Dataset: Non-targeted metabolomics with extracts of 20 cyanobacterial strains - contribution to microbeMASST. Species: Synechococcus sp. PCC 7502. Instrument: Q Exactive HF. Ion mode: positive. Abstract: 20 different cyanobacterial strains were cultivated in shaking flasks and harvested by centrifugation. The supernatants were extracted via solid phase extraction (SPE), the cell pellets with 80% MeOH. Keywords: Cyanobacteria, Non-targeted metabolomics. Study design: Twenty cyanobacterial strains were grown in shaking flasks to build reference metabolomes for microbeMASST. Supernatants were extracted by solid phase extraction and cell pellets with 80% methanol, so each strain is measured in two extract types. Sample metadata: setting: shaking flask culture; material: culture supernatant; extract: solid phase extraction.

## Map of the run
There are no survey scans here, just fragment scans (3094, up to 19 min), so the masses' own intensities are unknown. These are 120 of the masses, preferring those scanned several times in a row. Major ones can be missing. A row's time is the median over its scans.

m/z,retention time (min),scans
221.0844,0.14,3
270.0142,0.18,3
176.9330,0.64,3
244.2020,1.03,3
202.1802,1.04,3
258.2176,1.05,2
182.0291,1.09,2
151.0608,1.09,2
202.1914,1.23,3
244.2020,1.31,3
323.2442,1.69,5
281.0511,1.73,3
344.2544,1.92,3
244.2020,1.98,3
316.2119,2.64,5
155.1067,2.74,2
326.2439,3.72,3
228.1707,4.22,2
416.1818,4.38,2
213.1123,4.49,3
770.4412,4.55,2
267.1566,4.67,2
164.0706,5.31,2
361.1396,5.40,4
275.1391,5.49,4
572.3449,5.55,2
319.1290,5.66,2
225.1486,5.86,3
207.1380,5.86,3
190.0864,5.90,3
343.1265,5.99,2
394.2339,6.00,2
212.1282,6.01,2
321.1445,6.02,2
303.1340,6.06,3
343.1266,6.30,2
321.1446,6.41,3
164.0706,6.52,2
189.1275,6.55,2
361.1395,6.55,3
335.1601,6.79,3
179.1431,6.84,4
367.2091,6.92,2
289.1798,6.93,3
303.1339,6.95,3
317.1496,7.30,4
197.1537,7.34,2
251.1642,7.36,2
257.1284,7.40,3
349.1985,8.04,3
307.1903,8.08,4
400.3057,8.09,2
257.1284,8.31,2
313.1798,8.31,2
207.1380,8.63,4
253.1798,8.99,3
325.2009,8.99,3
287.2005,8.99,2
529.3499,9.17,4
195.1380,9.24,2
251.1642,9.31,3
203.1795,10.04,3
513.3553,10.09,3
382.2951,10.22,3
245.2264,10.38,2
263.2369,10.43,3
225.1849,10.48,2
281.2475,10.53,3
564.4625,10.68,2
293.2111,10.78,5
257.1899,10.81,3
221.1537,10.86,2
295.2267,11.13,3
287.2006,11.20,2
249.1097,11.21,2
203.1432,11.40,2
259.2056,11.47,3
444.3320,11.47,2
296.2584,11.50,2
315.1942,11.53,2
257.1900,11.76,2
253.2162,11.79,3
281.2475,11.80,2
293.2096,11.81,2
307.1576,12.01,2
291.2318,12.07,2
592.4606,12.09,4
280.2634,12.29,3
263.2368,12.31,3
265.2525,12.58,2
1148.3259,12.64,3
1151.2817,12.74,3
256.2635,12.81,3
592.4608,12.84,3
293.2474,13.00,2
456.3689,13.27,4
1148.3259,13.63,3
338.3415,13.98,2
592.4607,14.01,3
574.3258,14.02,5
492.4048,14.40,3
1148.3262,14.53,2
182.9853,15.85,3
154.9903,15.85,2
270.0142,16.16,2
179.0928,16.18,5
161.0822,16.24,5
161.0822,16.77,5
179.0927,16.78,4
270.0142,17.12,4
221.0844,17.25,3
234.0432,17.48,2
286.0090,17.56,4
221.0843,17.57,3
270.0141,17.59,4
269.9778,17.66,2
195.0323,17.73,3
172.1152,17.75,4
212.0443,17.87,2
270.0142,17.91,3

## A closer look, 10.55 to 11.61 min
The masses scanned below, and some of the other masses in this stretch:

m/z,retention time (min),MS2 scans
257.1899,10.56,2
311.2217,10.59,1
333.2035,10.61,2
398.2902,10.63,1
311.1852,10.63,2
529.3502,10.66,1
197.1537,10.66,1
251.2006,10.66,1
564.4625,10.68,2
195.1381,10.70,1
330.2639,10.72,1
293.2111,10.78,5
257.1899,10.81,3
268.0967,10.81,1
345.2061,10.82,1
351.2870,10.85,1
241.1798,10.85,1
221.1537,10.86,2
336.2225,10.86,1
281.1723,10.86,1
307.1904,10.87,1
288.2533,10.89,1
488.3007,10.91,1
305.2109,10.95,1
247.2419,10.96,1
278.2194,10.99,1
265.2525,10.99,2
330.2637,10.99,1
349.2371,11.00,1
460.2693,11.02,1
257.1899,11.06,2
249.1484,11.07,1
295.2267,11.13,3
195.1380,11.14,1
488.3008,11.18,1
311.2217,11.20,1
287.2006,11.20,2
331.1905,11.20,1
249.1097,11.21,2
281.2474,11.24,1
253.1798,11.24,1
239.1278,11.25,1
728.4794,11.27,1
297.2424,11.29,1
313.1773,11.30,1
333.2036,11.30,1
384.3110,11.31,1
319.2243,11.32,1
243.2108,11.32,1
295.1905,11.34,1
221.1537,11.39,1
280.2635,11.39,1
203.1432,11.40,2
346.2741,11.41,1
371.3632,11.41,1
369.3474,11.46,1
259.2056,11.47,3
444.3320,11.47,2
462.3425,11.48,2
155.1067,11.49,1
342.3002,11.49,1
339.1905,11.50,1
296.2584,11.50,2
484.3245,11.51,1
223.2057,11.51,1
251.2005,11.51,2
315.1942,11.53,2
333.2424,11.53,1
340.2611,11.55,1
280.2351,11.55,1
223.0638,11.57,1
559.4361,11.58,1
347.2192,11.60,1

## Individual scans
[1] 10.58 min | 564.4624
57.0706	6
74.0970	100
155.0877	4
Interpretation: Low-mass fragments fit 74.0970 C4H12N+. Ranked ion formulas (unconfirmed): C34H62NO5+, score 0.64. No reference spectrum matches.

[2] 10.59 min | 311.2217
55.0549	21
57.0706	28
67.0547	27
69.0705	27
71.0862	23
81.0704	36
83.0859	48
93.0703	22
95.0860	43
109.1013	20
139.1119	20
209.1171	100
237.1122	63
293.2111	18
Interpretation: The ion is C18H31O4+. Confidence 0.99.
Peak assignments: 293.2111 = C18H29O3+ (loss of H2O); 209.1171 = C12H17O3+ (loss of C6H14O); 139.1119 = C9H15O+ (loss of C9H16O3); 109.1013 = C8H13+; 95.0860 = C7H11+; 93.0703 = C7H9+; 83.0859 = C6H11+; 81.0704 = C6H9+; 71.0862 = C5H11+; 69.0705 = C5H9+; 67.0547 = C5H7+; 57.0706 = C4H9+; 55.0549 = C4H7+

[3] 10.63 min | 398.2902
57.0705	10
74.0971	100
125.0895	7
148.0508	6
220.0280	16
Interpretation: Tentative composition C22H40NO5+. Confidence 0.89.
Peak assignments: 74.0971 = C4H12N+; 57.0705 = C4H9+
Chance of each structure: 0.14 pentadecyl 3,4,5-trihydroxybenzoate, CCCCCCCCCCCCCCCOC(=O)c1cc(O)c(O)c(O)c1 as [M+NH4]+; 0.03 CC(C)CC(CC=C1CC(CO)(CN(O)C(=O)C(C)(C)C)OC1=O)CC(C)C as [M+H]+; 0.83 something else

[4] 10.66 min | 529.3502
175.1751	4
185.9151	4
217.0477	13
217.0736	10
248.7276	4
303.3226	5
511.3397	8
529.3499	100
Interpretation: Tentative composition C30H50NaO6+.

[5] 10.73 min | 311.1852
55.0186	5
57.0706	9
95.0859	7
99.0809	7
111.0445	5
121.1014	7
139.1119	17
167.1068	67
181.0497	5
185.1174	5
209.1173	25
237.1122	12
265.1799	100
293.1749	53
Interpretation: The ion is C17H27O5+. Confidence 0.97.
Peak assignments: 293.1749 = C17H25O4+ (loss of H2O); 265.1799 = C16H25O3+ (loss of CH2O2); 237.1122 = C13H17O4+ (loss of C4H10O); 209.1173 = C12H17O3+ (loss of C5H10O2); 185.1174 = C10H17O3+ (loss of C7H10O2); 181.0497 = C9H9O4+ (loss of C8H18O); 167.1068 = C10H15O2+ (loss of C7H12O3); 139.1119 = C9H15O+ (loss of C8H12O4); 121.1014 = C9H13+ (loss of C8H14O5); 111.0445 = C6H7O2+; 99.0809 = C6H11O+; 95.0859 = C7H11+; 57.0706 = C4H9+; 55.0186 = C3H3O+

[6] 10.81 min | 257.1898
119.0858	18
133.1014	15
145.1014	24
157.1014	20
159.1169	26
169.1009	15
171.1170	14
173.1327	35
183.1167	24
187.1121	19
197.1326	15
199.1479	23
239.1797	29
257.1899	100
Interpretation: The ion is C18H25O+. Confidence 1.00.
Peak assignments: 257.1899 = C18H25O+ (precursor); 239.1797 = C18H23+ (loss of H2O); 199.1479 = C15H19+ (loss of C3H6O); 197.1326 = C15H17+ (loss of C3H8O); 187.1121 = C13H15O+ (loss of C5H10); 183.1167 = C14H15+ (loss of C4H10O); 173.1327 = C13H17+ (loss of C5H8O); 171.1170 = C13H15+ (loss of C5H10O); 169.1009 = C13H13+ (loss of C5H12O); 159.1169 = C12H15+ (loss of C6H10O); 157.1014 = C12H13+ (loss of C6H12O); 145.1014 = C11H13+ (loss of C7H12O); 133.1014 = C10H13+ (loss of C8H12O); 119.0858 = C9H11+ (loss of C9H14O)

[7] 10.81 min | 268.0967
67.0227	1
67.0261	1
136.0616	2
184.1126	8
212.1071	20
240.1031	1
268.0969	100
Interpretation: The ion is C16H14NO3+. Confidence 1.00. Likely class: Coumarins and derivatives.
Peak assignments: 268.0969 = C16H14NO3+ (precursor); 240.1031 = C15H14NO2+ (loss of CO); 212.1071 = C14H14NO+ (loss of C2O2); 184.1126 = C13H14N+ (loss of C3O3)

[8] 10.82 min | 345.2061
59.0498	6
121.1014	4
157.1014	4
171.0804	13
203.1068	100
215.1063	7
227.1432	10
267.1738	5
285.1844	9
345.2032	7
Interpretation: C21H29O4+; most likely C21H28O4 as [M+H]+. No structure assigned. Confidence 0.95. Likely class: Prenol lipids.
Peak assignments: 345.2032 = C21H29O4+ (precursor); 227.1432 = C16H19O+ (loss of C5H10O3); 215.1063 = C14H15O2+ (loss of C7H14O2); 203.1068 = C13H15O2+ (loss of C8H14O2); 171.0804 = C12H11O+ (loss of C9H18O3); 157.1014 = C12H13+ (loss of C9H16O4); 121.1014 = C9H13+; 59.0498 = C3H7O+
Chance of each structure for C21H28O4 [M+H]+: 0.38 Methyl 15-hydroxy-7-oxodehydroabietate, COC(=O)C1(C)CCCC2(C)c3ccc(C(C)(C)O)cc3C(=O)CC12; 0.27 COC(=O)C1(C)CCCC2(C)c3cc(OC)c(C(C)=O)cc3CCC12; 0.05 COC(=O)C1(C)CCCC2(C)c3cc(O)c(C(C)C)cc3C(=O)CC12; 0.30 something else

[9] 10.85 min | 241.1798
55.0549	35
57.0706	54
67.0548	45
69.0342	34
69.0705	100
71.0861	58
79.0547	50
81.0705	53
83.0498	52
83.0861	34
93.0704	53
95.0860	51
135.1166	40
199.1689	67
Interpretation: The ion is C14H25O3+. Confidence 0.98.
Peak assignments: 135.1166 = C10H15+ (loss of C4H10O3); 95.0860 = C7H11+ (loss of C7H14O3); 93.0704 = C7H9+ (loss of C7H16O3); 83.0861 = C6H11+ (loss of C8H14O3); 83.0498 = C5H7O+ (loss of C9H18O2); 81.0705 = C6H9+ (loss of C8H16O3); 79.0547 = C6H7+ (loss of C8H18O3); 71.0861 = C5H11+ (loss of C9H14O3); 69.0705 = C5H9+ (loss of C9H16O3); 69.0342 = C4H5O+ (loss of C10H20O2); 67.0548 = C5H7+ (loss of C9H18O3); 57.0706 = C4H9+ (loss of C10H16O3); 55.0549 = C4H7+ (loss of C10H18O3)
Chance of each structure for C14H26O4 [M+H-H2O]+: 0.10 CCCCCCCCCC(=O)CC(O)CC(=O)O (in silico); 0.90 something else

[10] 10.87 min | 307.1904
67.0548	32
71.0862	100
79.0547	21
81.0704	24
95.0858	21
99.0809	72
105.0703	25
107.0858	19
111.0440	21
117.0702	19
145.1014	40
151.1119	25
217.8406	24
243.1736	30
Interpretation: The ion is C18H27O4+. Confidence 0.98.
Peak assignments: 151.1119 = C10H15O+ (loss of C8H12O3); 145.1014 = C11H13+ (loss of C7H14O4); 117.0702 = C9H9+ (loss of C9H18O4); 111.0440 = C6H7O2+ (loss of C12H20O2); 107.0858 = C8H11+; 105.0703 = C8H9+; 99.0809 = C6H11O+; 95.0858 = C7H11+; 81.0704 = C6H9+; 79.0547 = C6H7+; 71.0862 = C5H11+; 67.0548 = C5H7+

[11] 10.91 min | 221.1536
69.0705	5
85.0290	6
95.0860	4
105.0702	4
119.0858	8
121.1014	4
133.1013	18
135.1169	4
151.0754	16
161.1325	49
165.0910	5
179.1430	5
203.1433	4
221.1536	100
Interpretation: The ion is C14H21O2+. Confidence 1.00.
Peak assignments: 221.1536 = C14H21O2+ (precursor); 203.1433 = C14H19O+ (loss of H2O); 179.1430 = C12H19O+ (loss of C2H2O); 165.0910 = C10H13O2+ (loss of C4H8); 161.1325 = C12H17+ (loss of C2H4O2); 151.0754 = C9H11O2+ (loss of C5H10); 135.1169 = C10H15+ (loss of C4H6O2); 133.1013 = C10H13+ (loss of C4H8O2); 121.1014 = C9H13+ (loss of C5H8O2); 119.0858 = C9H11+ (loss of C5H10O2); 105.0702 = C8H9+ (loss of C6H12O2); 95.0860 = C7H11+ (loss of C7H10O2); 85.0290 = C4H5O2+ (loss of C10H16); 69.0705 = C5H9+ (loss of C9H12O2)

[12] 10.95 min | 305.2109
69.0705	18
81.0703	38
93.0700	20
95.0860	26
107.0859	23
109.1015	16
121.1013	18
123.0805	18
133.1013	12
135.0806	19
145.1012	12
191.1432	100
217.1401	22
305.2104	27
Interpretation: The ion is C19H29O3+. Another ion of the same compound would help confirm this. Confidence 0.98.
Peak assignments: 305.2104 = C19H29O3+ (precursor); 191.1432 = C13H19O+ (loss of C6H10O2); 145.1012 = C11H13+ (loss of C8H16O3); 135.0806 = C9H11O+ (loss of C10H18O2); 133.1013 = C10H13+ (loss of C9H16O3); 123.0805 = C8H11O+ (loss of C11H18O2); 121.1013 = C9H13+ (loss of C10H16O3); 109.1015 = C8H13+ (loss of C11H16O3); 107.0859 = C8H11+ (loss of C11H18O3); 95.0860 = C7H11+; 93.0700 = C7H9+; 81.0703 = C6H9+; 69.0705 = C5H9+

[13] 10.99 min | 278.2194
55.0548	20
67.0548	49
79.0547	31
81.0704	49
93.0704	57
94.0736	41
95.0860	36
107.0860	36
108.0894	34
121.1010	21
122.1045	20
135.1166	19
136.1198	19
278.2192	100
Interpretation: The ion is C18H29O2+. The selected precursor is its M+1 isotope peak. Confidence 0.97.

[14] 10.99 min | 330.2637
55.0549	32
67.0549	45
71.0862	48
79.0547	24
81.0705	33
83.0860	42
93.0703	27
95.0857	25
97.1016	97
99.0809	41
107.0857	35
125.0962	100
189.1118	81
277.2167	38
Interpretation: C18H36NO4+; most likely C18H32O4 as [M+NH4]+. No structure assigned. Confidence 0.96. Likely class: Fatty Acyls.
Peak assignments: 277.2167 = C18H29O2+ (loss of 2 H2O + NH3); 189.1118 = C9H17O4+ (loss of C9H19N); 125.0962 = C8H13O+; 107.0857 = C8H11+; 99.0809 = C6H11O+; 97.1016 = C7H13+; 95.0857 = C7H11+; 93.0703 = C7H9+; 83.0860 = C6H11+; 81.0705 = C6H9+; 79.0547 = C6H7+; 71.0862 = C5H11+; 67.0549 = C5H7+; 55.0549 = C4H7+

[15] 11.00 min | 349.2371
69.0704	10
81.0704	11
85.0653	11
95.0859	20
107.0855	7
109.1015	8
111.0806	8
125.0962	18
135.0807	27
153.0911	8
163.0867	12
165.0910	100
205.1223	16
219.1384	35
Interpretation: The ion is C21H33O4+. Confidence 0.99.
Peak assignments: 219.1384 = C14H19O2+ (loss of C7H14O2); 205.1223 = C13H17O2+ (loss of C8H16O2); 165.0910 = C10H13O2+ (loss of C11H20O2); 153.0911 = C9H13O2+ (loss of C12H20O2); 135.0807 = C9H11O+; 125.0962 = C8H13O+; 111.0806 = C7H11O+; 109.1015 = C8H13+; 107.0855 = C8H11+; 95.0859 = C7H11+; 85.0653 = C5H9O+; 81.0704 = C6H9+; 69.0704 = C5H9+
Chance of each structure for C21H32O4 [M+H]+: 0.19 7'-Carboxy-alpha-chromanol, Cc1c(C)c2c(c(C)c1O)CCC(C)(CCCC(C)CCC(=O)O)O2; 0.81 something else

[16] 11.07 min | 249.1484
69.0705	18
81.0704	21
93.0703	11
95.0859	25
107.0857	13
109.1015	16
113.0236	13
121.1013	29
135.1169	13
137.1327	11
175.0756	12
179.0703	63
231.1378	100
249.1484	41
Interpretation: C15H21O3+; most likely C15H20O3 as [M+H]+. No structure assigned. Confidence 0.75.
Peak assignments: 249.1484 = C15H21O3+ (precursor); 231.1378 = C15H19O2+ (loss of H2O); 179.0703 = C10H11O3+ (loss of C5H10); 175.0756 = C11H11O2+ (loss of C4H10O); 137.1327 = C10H17+ (loss of C5H4O3); 135.1169 = C10H15+ (loss of C5H6O3); 121.1013 = C9H13+ (loss of C6H8O3); 113.0236 = C5H5O3+ (loss of C10H16); 109.1015 = C8H13+ (loss of C7H8O3); 107.0857 = C8H11+ (loss of C7H10O3); 95.0859 = C7H11+ (loss of C8H10O3); 93.0703 = C7H9+ (loss of C8H12O3); 81.0704 = C6H9+ (loss of C9H12O3); 69.0705 = C5H9+ (loss of C10H12O3)

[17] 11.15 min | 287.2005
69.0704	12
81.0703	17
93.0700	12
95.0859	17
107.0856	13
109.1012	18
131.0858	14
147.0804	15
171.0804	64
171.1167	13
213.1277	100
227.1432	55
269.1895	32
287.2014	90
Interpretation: C19H27O2+; most likely C19H26O2 as [M+H]+. No structure assigned. Confidence 0.81.
Peak assignments: 287.2014 = C19H27O2+ (precursor); 227.1432 = C16H19O+ (loss of C3H8O); 213.1277 = C15H17O+ (loss of C4H10O); 171.1167 = C13H15+ (loss of C6H12O2); 171.0804 = C12H11O+ (loss of C7H16O); 147.0804 = C10H11O+ (loss of C9H16O); 131.0858 = C10H11+ (loss of C9H16O2); 109.1012 = C8H13+ (loss of C11H14O2); 107.0856 = C8H11+ (loss of C11H16O2); 95.0859 = C7H11+ (loss of C12H16O2); 93.0700 = C7H9+ (loss of C12H18O2); 81.0703 = C6H9+; 69.0704 = C5H9+
Chance of each structure for C19H26O2 [M+H]+: 0.09 1,12-dihydroxy-20-norabieta-5(10),8,11,13-tetraene, CC(C)c1cc2c(cc1O)C1=C(CC2)C(C)(C)CCC1O; 0.04 COc1cc2c(cc1C(C)C)C=C1C(C)(O)CCCC12C; 0.87 something else

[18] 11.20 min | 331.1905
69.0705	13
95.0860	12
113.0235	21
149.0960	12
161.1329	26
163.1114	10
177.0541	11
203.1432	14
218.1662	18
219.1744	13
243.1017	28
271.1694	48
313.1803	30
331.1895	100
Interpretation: The ion is C20H27O4+. Confidence 0.99.
Peak assignments: 331.1895 = C20H27O4+ (precursor); 313.1803 = C20H25O3+ (loss of H2O); 271.1694 = C18H23O2+ (loss of C2H4O2); 243.1017 = C15H15O3+ (loss of C5H12O); 219.1744 = C15H23O+ (loss of C5H4O3); 203.1432 = C14H19O+ (loss of C6H8O3); 163.1114 = C11H15O+ (loss of C9H12O3); 161.1329 = C12H17+ (loss of C8H10O4); 149.0960 = C10H13O+ (loss of C10H14O3); 113.0235 = C5H5O3+; 95.0860 = C7H11+; 69.0705 = C5H9+

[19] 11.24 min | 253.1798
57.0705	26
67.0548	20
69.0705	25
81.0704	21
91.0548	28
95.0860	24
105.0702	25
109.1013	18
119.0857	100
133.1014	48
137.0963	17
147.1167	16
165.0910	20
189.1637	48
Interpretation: C15H25O3+; most likely C15H24O3 as [M+H]+. No structure assigned. Confidence 0.84.
Peak assignments: 189.1637 = C14H21+ (loss of CH2O2 + H2O); 165.0910 = C10H13O2+ (loss of C5H12O); 147.1167 = C11H15+ (loss of C4H10O3); 137.0963 = C9H13O+ (loss of C6H12O2); 133.1014 = C10H13+ (loss of C5H12O3); 119.0857 = C9H11+ (loss of C6H14O3); 109.1013 = C8H13+ (loss of C7H12O3); 105.0702 = C8H9+ (loss of C7H16O3); 95.0860 = C7H11+ (loss of C8H14O3); 91.0548 = C7H7+ (loss of C8H18O3); 81.0704 = C6H9+ (loss of C9H16O3); 69.0705 = C5H9+ (loss of C10H16O3); 67.0548 = C5H7+ (loss of C10H18O3); 57.0705 = C4H9+ (loss of C11H16O3)

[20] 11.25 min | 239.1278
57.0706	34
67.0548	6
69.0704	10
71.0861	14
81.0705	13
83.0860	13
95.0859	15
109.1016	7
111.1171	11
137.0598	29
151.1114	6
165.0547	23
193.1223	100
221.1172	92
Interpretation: C13H19O4+; most likely C13H18O4 as [M+H]+. No structure assigned. Confidence 0.95.
Peak assignments: 221.1172 = C13H17O3+ (loss of H2O); 193.1223 = C12H17O2+ (loss of CH2O2); 165.0547 = C9H9O3+ (loss of C4H10O); 151.1114 = C10H15O+ (loss of C3H4O3); 137.0598 = C8H9O2+ (loss of C5H10O2); 111.1171 = C8H15+ (loss of C5H4O4); 109.1016 = C8H13+ (loss of C5H6O4); 95.0859 = C7H11+ (loss of C6H8O4); 83.0860 = C6H11+ (loss of C7H8O4); 81.0705 = C6H9+ (loss of C7H10O4); 71.0861 = C5H11+ (loss of C8H8O4); 69.0704 = C5H9+ (loss of C8H10O4); 67.0548 = C5H7+ (loss of C8H12O4); 57.0706 = C4H9+ (loss of C9H10O4)

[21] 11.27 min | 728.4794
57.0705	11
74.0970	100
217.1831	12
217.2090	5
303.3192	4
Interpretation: Low-mass fragments fit 74.0970 C4H12N+, 57.0705 C4H9+. Formula: undetermined. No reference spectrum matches.

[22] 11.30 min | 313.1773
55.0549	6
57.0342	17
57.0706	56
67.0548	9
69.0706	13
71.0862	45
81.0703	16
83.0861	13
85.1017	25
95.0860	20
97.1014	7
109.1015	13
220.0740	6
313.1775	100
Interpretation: The ion is C18H26NaO3+. Another ion of the same compound would help confirm this. Confidence 0.95.
Peak assignments: 313.1775 = C18H26NaO3+ (precursor); 109.1015 = C8H13+; 97.1014 = C7H13+; 95.0860 = C7H11+; 85.1017 = C6H13+; 83.0861 = C6H11+; 81.0703 = C6H9+; 71.0862 = C5H11+; 69.0706 = C5H9+; 67.0548 = C5H7+; 57.0706 = C4H9+; 57.0342 = C3H5O+; 55.0549 = C4H7+

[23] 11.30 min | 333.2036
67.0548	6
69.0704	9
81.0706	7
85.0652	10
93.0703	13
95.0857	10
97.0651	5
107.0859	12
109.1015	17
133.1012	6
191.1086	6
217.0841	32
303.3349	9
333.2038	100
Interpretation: The ion is C18H30NaO4+. Another ion of the same compound would help confirm this. Confidence 0.91.
Peak assignments: 333.2038 = C18H30NaO4+ (precursor); 217.0841 = C11H14NaO3+ (loss of C7H16O); 133.1012 = C10H13+; 109.1015 = C8H13+; 107.0859 = C8H11+; 97.0651 = C6H9O+; 95.0857 = C7H11+; 93.0703 = C7H9+; 85.0652 = C5H9O+; 81.0706 = C6H9+; 69.0704 = C5H9+; 67.0548 = C5H7+

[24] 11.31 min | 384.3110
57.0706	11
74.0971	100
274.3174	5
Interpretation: Tentative composition C22H42NO4+. Confidence 0.78.
Peak assignments: 74.0971 = C4H12N+; 57.0706 = C4H9+

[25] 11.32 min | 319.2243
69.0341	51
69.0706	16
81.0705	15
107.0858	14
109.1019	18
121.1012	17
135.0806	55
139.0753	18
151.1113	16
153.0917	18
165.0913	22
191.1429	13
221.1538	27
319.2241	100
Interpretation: The ion is C18H32NaO3+. Another ion of the same compound would help confirm this. Confidence 0.93.
Peak assignments: 319.2241 = C18H32NaO3+ (precursor); 221.1538 = C14H21O2+; 191.1429 = C13H19O+; 165.0913 = C10H13O2+; 153.0917 = C9H13O2+ (loss of C9H19NaO); 151.1113 = C10H15O+ (loss of C8H17NaO2); 139.0753 = C8H11O2+ (loss of C10H21NaO); 135.0806 = C9H11O+; 121.1012 = C9H13+ (loss of C9H19NaO3); 109.1019 = C8H13+; 107.0858 = C8H11+; 81.0705 = C6H9+; 69.0706 = C5H9+; 69.0341 = C4H5O+

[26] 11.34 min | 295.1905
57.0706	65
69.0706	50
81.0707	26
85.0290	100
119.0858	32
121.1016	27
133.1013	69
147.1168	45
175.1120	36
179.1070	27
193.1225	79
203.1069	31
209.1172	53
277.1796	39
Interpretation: C17H27O4+; most likely C17H26O4 as [M+H]+. No structure assigned. Confidence 0.80.
Peak assignments: 209.1172 = C12H17O3+ (loss of C5H10O); 193.1225 = C12H17O2+ (loss of C5H10O2); 179.1070 = C11H15O2+ (loss of C6H12O2); 175.1120 = C12H15O+ (loss of C5H12O3); 147.1168 = C11H15+ (loss of C6H12O4); 133.1013 = C10H13+ (loss of C7H14O4); 121.1016 = C9H13+ (loss of C8H14O4); 119.0858 = C9H11+ (loss of C8H16O4); 85.0290 = C4H5O2+; 81.0707 = C6H9+; 69.0706 = C5H9+; 57.0706 = C4H9+

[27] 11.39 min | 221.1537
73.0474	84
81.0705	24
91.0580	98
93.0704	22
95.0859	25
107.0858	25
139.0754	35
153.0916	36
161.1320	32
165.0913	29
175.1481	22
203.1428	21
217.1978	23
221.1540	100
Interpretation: The ion is C14H21O2+. Confidence 0.99.
Peak assignments: 221.1540 = C14H21O2+ (precursor); 203.1428 = C14H19O+ (loss of H2O); 175.1481 = C13H19+ (loss of CH2O2); 165.0913 = C10H13O2+ (loss of C4H8); 161.1320 = C12H17+ (loss of C2H4O2); 153.0916 = C9H13O2+ (loss of C5H8); 139.0754 = C8H11O2+ (loss of C6H10); 107.0858 = C8H11+ (loss of C6H10O2); 95.0859 = C7H11+ (loss of C7H10O2); 93.0704 = C7H9+ (loss of C7H12O2); 81.0705 = C6H9+ (loss of C8H12O2)

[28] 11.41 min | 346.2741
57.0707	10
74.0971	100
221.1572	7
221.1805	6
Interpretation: The ion is C22H36NO2+. Confidence 0.95.
Peak assignments: 74.0971 = C4H12N+; 57.0707 = C4H9+

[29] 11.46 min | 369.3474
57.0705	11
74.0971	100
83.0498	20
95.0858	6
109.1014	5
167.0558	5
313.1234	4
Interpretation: The ion is C22H45N2O2+. Confidence 0.96.
Peak assignments: 109.1014 = C8H13+; 95.0858 = C7H11+; 83.0498 = C5H7O+; 74.0971 = C4H12N+; 57.0705 = C4H9+

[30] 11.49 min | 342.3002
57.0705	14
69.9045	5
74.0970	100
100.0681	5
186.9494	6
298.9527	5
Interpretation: The ion is C20H40NO3+. Confidence 0.98.
Peak assignments: 74.0970 = C4H12N+; 57.0705 = C4H9+

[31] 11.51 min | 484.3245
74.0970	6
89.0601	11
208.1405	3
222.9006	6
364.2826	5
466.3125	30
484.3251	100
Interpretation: The ion is C24H47NNaO7+. Another ion of the same compound would help confirm this.

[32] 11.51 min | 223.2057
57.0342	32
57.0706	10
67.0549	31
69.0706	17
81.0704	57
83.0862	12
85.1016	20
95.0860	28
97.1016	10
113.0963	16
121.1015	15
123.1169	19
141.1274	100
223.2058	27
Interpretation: C15H27O+; most likely C15H26O as [M+H]+. No structure assigned. Confidence 0.97.
Peak assignments: 223.2058 = C15H27O+ (precursor); 141.1274 = C9H17O+ (loss of C6H10); 123.1169 = C9H15+ (loss of C6H12O); 121.1015 = C9H13+ (loss of C6H14O); 113.0963 = C7H13O+ (loss of C8H14); 97.1016 = C7H13+ (loss of C8H14O); 95.0860 = C7H11+ (loss of C8H16O); 85.1016 = C6H13+ (loss of C9H14O); 83.0862 = C6H11+ (loss of C9H16O); 81.0704 = C6H9+ (loss of C9H18O); 69.0706 = C5H9+ (loss of C10H18O); 67.0549 = C5H7+ (loss of C10H20O); 57.0706 = C4H9+ (loss of C11H18O); 57.0342 = C3H5O+ (loss of C12H22)

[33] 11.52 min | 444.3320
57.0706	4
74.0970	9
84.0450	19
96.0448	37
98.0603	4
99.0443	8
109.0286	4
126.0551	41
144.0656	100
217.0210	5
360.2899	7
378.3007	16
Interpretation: C24H46NO6+; most likely C24H45NO6 as [M+H]+. No structure assigned. Confidence 0.75.
Peak assignments: 378.3007 = C23H40NO3+; 360.2899 = C23H38NO2+; 144.0656 = C6H10NO3+; 126.0551 = C6H8NO2+; 109.0286 = C6H5O2+; 99.0443 = C5H7O2+; 98.0603 = C5H8NO+; 96.0448 = C5H6NO+; 84.0450 = C4H6NO+; 74.0970 = C4H12N+; 57.0706 = C4H9+

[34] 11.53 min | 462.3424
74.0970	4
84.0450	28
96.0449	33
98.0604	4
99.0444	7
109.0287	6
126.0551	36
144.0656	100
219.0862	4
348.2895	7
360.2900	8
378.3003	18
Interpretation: C24H48NO7+; most likely C24H47NO7 as [M+H]+. No structure assigned. Confidence 0.99.
Peak assignments: 360.2900 = C23H38NO2+; 219.0862 = C9H15O6+; 144.0656 = C6H10NO3+; 126.0551 = C6H8NO2+; 109.0287 = C6H5O2+; 99.0444 = C5H7O2+; 98.0604 = C5H8NO+; 96.0449 = C5H6NO+; 84.0450 = C4H6NO+; 74.0970 = C4H12N+

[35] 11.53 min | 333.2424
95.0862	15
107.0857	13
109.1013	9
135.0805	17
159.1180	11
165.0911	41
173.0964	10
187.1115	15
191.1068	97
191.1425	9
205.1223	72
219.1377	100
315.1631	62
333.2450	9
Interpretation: The ion is C21H33O3+. Confidence 0.98.
Peak assignments: 333.2450 = C21H33O3+ (precursor); 219.1377 = C14H19O2+ (loss of C7H14O); 205.1223 = C13H17O2+ (loss of C8H16O); 191.1068 = C12H15O2+ (loss of C9H18O); 187.1115 = C13H15O+ (loss of C8H18O2); 173.0964 = C12H13O+ (loss of C9H20O2); 165.0911 = C10H13O2+ (loss of C11H20O); 159.1180 = C12H15+ (loss of C9H18O3); 135.0805 = C9H11O+ (loss of C12H22O2); 109.1013 = C8H13+; 107.0857 = C8H11+; 95.0862 = C7H11+
Chance of each structure for C21H32O3 [M+H]+: 0.06 COc1c(C)cc2c(c1O)C(C)CCC2C(CO)CCC=C(C)C; 0.05 COc1c(O)c(C)cc2c1C(C)CCC2C(CO)CCC=C(C)C; 0.89 something else

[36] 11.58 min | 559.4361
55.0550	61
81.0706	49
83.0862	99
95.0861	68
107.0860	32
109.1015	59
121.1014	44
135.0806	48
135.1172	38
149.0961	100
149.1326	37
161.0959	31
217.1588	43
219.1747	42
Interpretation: C35H59O5+; most likely C35H58O5 as [M+H]+. No structure assigned. Confidence 0.78.
Peak assignments: 219.1747 = C15H23O+; 217.1588 = C15H21O+; 161.0959 = C11H13O+; 149.1326 = C11H17+; 149.0961 = C10H13O+; 135.1172 = C10H15+; 135.0806 = C9H11O+; 121.1014 = C9H13+; 109.1015 = C8H13+; 107.0860 = C8H11+; 95.0861 = C7H11+; 83.0862 = C6H11+; 81.0706 = C6H9+; 55.0550 = C4H7+

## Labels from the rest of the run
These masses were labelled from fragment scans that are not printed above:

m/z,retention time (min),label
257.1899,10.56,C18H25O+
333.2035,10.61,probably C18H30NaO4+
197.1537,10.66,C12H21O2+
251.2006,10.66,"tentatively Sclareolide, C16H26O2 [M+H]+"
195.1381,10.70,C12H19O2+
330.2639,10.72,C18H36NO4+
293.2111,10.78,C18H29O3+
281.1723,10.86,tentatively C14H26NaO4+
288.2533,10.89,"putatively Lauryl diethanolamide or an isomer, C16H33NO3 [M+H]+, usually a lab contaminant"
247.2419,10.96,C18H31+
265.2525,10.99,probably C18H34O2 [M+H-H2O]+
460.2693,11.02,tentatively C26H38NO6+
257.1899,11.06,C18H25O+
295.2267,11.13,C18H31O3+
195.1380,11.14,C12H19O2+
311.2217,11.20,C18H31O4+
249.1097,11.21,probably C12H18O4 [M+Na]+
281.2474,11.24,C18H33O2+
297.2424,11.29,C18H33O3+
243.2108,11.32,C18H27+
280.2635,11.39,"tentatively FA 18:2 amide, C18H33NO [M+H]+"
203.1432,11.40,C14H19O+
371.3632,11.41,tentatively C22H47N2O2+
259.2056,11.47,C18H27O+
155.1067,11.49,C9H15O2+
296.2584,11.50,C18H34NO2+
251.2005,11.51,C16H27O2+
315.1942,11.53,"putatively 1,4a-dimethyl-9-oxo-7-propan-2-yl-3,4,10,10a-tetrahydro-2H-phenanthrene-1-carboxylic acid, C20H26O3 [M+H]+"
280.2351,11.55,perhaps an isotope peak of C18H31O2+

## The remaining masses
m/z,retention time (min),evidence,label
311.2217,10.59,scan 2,C18H31O4+
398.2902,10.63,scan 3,tentatively C22H40NO5+
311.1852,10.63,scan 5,C17H27O5+
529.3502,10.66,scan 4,tentatively C30H50NaO6+
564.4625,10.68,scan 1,unknown
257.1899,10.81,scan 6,C18H25O+
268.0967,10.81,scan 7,C16H14NO3+
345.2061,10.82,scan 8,probably C21H28O4 [M+H]+
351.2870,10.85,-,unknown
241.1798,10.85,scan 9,C14H25O3+
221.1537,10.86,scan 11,C14H21O2+
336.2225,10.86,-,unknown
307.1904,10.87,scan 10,C18H27O4+
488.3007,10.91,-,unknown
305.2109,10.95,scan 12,probably C19H29O3+
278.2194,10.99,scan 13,perhaps an isotope peak of C18H29O2+
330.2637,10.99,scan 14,probably C18H32O4 [M+NH4]+
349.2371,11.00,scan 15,C21H33O4+
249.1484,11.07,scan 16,probably C15H20O3 [M+H]+
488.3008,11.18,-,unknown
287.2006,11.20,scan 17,probably C19H26O2 [M+H]+
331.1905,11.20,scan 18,C20H27O4+
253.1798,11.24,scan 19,probably C15H24O3 [M+H]+
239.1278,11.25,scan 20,probably C13H18O4 [M+H]+
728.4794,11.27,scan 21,unknown
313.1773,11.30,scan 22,probably C18H26NaO3+
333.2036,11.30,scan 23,probably C18H30NaO4+
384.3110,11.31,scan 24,tentatively C22H42NO4+
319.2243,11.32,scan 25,probably C18H32NaO3+
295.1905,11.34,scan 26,probably C17H26O4 [M+H]+
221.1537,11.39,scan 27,C14H21O2+
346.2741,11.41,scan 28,C22H36NO2+
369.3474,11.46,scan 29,C22H45N2O2+
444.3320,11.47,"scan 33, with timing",probably [M+H-H2O]+ of the molecule that gives 462.3425 (C24H47NO7)
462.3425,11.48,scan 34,probably C24H47NO7 [M+H]+
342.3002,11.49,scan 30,C20H40NO3+
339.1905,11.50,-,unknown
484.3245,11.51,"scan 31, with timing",probably [M+Na]+ of the molecule that gives 462.3425 (C24H47NO7)
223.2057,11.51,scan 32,probably C15H26O [M+H]+
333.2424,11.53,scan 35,C21H33O3+
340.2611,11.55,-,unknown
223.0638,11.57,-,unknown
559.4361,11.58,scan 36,probably C35H58O5 [M+H]+
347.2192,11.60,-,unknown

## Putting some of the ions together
- At 11.48 min, 3 masses probably come from one molecule, C24H47NO7: 462.3425 [M+H]+, 484.3245 [M+Na]+ and 444.3320 [M+H-H2O]+.